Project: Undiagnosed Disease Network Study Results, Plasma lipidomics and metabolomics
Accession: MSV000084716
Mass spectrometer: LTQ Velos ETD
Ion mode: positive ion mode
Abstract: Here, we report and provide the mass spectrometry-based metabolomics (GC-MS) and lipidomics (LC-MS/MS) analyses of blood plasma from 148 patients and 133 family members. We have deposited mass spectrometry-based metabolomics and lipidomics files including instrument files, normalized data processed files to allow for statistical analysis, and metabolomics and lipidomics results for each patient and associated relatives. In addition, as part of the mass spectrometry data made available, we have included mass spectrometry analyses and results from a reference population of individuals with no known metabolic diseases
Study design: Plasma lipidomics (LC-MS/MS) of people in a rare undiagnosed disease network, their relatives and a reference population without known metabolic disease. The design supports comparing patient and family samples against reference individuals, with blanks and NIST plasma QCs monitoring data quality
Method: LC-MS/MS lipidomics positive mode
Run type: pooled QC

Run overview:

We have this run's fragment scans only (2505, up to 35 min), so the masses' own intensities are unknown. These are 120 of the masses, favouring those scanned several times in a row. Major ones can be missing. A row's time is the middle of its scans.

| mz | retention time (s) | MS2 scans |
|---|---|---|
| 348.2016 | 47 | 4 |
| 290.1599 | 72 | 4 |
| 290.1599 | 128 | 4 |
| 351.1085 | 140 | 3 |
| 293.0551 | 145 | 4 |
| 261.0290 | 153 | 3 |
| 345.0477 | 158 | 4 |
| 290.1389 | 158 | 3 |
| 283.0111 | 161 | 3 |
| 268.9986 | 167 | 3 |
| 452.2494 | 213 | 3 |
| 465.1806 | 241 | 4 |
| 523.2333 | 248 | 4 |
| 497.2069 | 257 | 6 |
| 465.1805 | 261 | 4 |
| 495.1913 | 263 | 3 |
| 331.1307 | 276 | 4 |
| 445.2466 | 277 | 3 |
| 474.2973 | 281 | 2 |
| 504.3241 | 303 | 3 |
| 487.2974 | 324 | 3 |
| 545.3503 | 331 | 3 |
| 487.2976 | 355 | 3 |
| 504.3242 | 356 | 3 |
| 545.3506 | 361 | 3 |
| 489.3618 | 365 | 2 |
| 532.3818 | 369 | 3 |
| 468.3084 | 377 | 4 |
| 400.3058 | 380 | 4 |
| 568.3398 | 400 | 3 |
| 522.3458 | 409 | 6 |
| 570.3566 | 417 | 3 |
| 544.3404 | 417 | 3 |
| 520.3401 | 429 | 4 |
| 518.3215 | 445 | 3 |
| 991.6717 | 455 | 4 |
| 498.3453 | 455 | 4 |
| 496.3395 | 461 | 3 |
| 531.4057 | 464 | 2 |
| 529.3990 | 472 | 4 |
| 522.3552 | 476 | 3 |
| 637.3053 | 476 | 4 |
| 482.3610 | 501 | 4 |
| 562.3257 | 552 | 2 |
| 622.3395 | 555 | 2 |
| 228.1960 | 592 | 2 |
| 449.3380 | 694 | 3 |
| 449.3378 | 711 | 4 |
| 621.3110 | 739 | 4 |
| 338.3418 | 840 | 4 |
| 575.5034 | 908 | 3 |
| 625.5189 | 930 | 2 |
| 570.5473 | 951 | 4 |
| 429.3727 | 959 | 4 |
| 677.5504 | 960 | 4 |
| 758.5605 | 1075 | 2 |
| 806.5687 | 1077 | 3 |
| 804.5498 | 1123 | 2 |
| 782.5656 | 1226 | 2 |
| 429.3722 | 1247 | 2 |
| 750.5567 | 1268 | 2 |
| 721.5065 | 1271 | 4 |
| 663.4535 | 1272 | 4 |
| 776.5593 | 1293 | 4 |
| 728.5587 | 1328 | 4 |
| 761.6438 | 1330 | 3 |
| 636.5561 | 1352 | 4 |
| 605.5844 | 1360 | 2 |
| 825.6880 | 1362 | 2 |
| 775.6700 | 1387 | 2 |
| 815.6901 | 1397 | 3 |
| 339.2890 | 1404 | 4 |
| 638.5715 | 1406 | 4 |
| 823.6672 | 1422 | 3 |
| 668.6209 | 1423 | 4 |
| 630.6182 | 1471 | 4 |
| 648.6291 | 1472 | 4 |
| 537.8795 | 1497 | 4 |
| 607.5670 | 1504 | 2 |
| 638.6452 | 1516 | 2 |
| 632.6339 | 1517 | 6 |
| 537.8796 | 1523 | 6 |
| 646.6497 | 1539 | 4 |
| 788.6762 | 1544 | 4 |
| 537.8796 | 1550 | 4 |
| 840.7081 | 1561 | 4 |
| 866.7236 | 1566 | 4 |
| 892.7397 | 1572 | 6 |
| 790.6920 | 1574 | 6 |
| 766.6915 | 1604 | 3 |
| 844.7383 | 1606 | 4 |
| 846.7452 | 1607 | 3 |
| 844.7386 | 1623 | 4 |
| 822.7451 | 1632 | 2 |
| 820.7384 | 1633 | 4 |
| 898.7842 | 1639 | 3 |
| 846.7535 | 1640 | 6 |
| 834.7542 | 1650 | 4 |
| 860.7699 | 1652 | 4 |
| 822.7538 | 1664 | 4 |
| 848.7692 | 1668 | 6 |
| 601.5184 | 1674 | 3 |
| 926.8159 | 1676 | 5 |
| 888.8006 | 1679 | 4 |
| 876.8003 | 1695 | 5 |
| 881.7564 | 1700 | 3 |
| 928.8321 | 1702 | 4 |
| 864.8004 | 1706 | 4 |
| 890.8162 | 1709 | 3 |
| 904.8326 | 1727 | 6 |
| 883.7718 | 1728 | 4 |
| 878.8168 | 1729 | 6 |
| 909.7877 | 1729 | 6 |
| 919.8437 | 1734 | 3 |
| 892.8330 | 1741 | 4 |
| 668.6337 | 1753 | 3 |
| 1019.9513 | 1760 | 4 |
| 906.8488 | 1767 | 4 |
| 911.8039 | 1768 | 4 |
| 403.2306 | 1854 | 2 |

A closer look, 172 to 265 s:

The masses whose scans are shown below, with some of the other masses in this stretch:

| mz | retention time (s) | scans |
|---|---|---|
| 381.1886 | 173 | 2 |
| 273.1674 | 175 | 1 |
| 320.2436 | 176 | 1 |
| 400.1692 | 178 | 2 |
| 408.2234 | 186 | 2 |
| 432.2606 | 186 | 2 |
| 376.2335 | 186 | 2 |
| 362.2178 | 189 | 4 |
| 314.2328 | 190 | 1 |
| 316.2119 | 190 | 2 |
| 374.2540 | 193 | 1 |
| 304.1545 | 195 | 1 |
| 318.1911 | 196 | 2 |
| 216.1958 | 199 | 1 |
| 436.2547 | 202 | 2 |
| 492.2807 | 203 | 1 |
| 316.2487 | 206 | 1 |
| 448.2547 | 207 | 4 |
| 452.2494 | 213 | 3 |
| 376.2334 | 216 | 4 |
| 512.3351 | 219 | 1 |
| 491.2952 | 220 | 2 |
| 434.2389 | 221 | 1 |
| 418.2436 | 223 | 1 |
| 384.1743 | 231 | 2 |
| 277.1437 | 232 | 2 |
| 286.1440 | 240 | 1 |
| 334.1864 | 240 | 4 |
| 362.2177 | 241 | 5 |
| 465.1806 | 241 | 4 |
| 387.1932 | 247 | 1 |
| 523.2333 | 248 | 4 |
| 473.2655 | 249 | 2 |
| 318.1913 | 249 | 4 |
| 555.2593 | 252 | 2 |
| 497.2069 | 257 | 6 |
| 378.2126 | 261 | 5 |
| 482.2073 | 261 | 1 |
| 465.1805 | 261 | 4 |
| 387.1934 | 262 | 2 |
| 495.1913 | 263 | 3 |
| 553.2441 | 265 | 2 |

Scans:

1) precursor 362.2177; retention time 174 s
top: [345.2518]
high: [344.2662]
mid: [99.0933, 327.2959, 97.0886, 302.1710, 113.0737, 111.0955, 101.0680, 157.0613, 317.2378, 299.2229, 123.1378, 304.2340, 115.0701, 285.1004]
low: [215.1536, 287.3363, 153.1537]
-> Tentative composition C17H32NO7+. This scan alone may not settle the call.

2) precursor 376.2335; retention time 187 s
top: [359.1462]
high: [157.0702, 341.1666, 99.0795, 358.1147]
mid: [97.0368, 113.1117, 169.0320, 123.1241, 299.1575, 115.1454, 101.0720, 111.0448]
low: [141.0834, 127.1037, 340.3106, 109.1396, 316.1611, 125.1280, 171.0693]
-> Tentative composition C18H34NO7+. This scan alone may not settle the call. Much of the strong signal is not assigned to this ion.

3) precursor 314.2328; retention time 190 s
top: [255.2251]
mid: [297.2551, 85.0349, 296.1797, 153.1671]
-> Tentative composition C17H32NO4+. This scan alone may not settle the call.

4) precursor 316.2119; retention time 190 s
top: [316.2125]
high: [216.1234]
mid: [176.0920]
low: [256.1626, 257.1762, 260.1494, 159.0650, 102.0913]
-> Likely formula C16H29NO5 ([M+H]+, ion C16H30NO5+).
Chance of each structure for C16H29NO5 [M+H]+:
0.37 COC(=O)CCC(=O)OCCN1C(C)(C)CC(O)CC1(C)C
0.17 C=C(CC(=O)OC)OOCCN1C(C)(C)CC(O)CC1(C)C
0.46 not listed

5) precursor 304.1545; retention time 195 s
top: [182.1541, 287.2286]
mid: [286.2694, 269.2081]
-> Tentative composition C17H22NO4+.

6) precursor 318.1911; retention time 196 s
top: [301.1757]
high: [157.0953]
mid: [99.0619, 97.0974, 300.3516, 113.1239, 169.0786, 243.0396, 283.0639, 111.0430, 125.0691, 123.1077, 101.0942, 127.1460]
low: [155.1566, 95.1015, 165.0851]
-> The ion is C15H28NO6+. This scan alone may not settle the call. Much of the strong signal is not assigned to this ion.

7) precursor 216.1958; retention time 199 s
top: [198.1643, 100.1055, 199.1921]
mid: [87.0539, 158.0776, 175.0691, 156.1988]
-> Tentative composition C12H26NO2+.

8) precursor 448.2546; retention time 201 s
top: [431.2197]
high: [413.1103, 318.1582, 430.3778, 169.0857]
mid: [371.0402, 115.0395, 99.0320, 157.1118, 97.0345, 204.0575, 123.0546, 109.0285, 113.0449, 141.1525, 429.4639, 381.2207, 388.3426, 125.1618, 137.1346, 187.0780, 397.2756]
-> Tentative composition C21H38NO9+. This scan alone may not settle the call. Much of the strong signal is not assigned to this ion.

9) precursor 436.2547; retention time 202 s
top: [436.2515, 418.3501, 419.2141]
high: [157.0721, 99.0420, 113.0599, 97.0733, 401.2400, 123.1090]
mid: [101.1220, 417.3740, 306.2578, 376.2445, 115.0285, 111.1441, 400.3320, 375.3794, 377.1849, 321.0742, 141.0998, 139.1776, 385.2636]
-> Tentative composition C20H38NO9+. This scan alone may not settle the call.

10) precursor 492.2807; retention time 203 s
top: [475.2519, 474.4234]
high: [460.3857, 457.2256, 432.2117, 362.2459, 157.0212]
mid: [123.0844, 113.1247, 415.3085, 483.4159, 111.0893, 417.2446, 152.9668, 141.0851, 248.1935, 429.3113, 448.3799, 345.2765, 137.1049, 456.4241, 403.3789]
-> The ion is C23H42NO10+. This scan alone may not settle the call.

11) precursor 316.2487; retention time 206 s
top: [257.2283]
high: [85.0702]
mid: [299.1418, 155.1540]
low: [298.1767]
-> Tentative composition C17H34NO4+. This scan alone may not settle the call.

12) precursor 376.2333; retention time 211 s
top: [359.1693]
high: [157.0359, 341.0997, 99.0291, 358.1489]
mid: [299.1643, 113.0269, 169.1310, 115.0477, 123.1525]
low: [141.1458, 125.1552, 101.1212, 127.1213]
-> Tentative composition C18H34NO7+. This scan alone may not settle the call. Much of the strong signal is not assigned to this ion.

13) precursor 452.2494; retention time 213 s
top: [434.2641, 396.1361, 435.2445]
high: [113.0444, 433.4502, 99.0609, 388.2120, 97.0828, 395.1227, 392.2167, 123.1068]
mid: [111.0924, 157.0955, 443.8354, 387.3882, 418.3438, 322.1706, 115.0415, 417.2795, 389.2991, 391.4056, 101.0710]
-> Small ions: 111.0924 C6H11N2+, 101.0710 C4H9N2O+.

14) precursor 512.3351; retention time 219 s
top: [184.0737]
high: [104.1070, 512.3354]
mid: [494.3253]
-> Precursor loses H2O to 494.3253. Fragments: 184.0737 C5H15NO4P+, 104.1070 C5H14NO+. Tentatively the lipid LPC 16:0;O (C24H50NO8P, [M+H]+).

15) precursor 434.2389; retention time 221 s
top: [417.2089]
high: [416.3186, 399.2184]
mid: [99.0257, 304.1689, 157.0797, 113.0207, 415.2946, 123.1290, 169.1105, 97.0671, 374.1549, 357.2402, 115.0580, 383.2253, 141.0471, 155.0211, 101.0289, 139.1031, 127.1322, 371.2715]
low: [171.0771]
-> Tentative composition C20H36NO9+. This scan alone may not settle the call.

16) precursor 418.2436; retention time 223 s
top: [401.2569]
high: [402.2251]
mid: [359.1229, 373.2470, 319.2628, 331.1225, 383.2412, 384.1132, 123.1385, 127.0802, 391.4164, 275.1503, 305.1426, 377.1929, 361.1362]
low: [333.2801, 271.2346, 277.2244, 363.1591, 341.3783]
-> The ion is C20H36NO8+. This scan alone may not settle the call. Much of the strong signal is not assigned to this ion.

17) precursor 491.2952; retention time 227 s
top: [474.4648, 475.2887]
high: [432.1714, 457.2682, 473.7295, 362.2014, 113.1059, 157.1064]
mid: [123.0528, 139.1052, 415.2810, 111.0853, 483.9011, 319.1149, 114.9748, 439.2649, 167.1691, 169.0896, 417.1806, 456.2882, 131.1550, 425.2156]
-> Small ions: 131.1550 C7H19N2+.

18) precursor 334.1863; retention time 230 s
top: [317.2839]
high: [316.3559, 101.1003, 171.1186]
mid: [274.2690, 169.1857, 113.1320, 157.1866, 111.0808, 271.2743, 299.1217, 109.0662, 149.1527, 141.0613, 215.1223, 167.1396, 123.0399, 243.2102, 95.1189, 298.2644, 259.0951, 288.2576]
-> The ion is C15H28NO7+. This scan alone may not settle the call. Much of the strong signal is not assigned to this ion.

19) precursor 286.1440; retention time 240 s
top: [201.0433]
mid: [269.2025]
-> The ion is C17H20NO3+. This scan alone may not settle the call.

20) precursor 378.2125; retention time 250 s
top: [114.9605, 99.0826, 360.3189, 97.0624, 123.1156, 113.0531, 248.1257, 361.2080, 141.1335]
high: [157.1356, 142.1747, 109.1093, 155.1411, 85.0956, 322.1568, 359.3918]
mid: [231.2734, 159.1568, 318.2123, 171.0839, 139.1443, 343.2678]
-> Tentative composition C17H32NO8+. This scan alone may not settle the call.

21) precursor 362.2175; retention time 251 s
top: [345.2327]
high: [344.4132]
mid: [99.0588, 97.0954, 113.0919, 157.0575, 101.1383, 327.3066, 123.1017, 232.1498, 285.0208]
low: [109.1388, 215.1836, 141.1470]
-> The ion is C17H32NO7+. This scan alone may not settle the call. Much of the strong signal is not assigned to this ion.

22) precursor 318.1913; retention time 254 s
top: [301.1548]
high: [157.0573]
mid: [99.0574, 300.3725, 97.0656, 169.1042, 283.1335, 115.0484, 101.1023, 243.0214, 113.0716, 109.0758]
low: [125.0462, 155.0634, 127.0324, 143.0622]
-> The ion is C15H28NO6+. This scan alone may not settle the call.

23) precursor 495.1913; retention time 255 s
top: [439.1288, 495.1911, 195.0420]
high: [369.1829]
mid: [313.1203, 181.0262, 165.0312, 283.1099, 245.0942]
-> Precursor loses C4H8 to 439.1288. Formula candidates: C21H37O9P2+, score 0.83. The first would be C21H36O9P2 as [M+H]+.

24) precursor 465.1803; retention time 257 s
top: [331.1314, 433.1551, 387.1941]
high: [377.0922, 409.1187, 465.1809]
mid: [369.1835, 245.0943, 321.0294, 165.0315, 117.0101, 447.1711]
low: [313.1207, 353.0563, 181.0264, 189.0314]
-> Precursor loses CH4O to 433.1551, C4H8 to 409.1187. Formula candidates: C20H35O8P2+, score 0.66. The first would be C20H34O8P2 as [M+H]+. If C20H35O8P2+: fragments: 433.1551 C19H31O7P2+, 409.1187 C16H27O8P2+, 377.0922 C15H23O7P2+, 369.1835 C19H30O5P+.

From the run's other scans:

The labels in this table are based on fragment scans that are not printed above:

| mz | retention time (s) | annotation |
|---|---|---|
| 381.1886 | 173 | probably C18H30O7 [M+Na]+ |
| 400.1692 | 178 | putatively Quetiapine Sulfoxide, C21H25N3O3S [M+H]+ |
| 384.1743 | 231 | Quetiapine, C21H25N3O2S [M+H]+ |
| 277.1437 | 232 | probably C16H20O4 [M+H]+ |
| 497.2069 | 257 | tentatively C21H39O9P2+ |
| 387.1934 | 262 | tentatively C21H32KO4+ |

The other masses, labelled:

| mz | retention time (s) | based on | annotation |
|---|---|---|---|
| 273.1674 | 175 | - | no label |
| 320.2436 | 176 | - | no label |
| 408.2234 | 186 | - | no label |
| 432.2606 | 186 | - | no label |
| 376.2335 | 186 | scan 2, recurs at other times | tentatively C18H34NO7+ (the spectrum may be mixed) (perhaps background, or a peak's tail) |
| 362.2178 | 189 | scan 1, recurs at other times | tentatively C17H32NO7+ (perhaps background, or a peak's tail) |
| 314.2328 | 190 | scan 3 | tentatively C17H32NO4+ |
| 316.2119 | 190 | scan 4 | probably C16H29NO5 [M+H]+ |
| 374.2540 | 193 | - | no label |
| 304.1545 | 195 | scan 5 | tentatively C17H22NO4+ |
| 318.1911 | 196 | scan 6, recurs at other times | probably C15H28NO6+ (the spectrum may be mixed) (perhaps background, or a peak's tail) |
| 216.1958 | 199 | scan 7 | tentatively C12H26NO2+ |
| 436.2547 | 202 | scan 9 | tentatively C20H38NO9+ |
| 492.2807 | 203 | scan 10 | probably C23H42NO10+ |
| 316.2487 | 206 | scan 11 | tentatively C17H34NO4+ |
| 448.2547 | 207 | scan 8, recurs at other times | tentatively C21H38NO9+ (the spectrum may be mixed) (perhaps background, or a peak's tail) |
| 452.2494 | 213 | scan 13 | no label |
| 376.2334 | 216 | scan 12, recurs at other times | tentatively C18H34NO7+ (the spectrum may be mixed) (perhaps background, or a peak's tail) |
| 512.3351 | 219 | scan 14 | tentatively LPC 16:0;O, C24H50NO8P [M+H]+ |
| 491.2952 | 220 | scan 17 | no label |
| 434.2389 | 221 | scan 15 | tentatively C20H36NO9+ |
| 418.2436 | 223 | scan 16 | probably C20H36NO8+ (the spectrum may be mixed) |
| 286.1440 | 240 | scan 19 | probably C17H20NO3+ |
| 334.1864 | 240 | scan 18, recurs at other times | probably C15H28NO7+ (the spectrum may be mixed) (perhaps background, or a peak's tail) |
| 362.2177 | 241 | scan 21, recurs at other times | probably C17H32NO7+ (the spectrum may be mixed) (perhaps background, or a peak's tail) |
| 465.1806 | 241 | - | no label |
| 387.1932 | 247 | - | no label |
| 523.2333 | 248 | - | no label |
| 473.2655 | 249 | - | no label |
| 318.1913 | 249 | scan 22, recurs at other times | probably C15H28NO6+ (perhaps background, or a peak's tail) |
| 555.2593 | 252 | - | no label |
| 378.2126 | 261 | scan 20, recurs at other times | tentatively C17H32NO8+ (perhaps background, or a peak's tail) |
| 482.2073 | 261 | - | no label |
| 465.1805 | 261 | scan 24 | no label |
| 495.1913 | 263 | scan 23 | no label |
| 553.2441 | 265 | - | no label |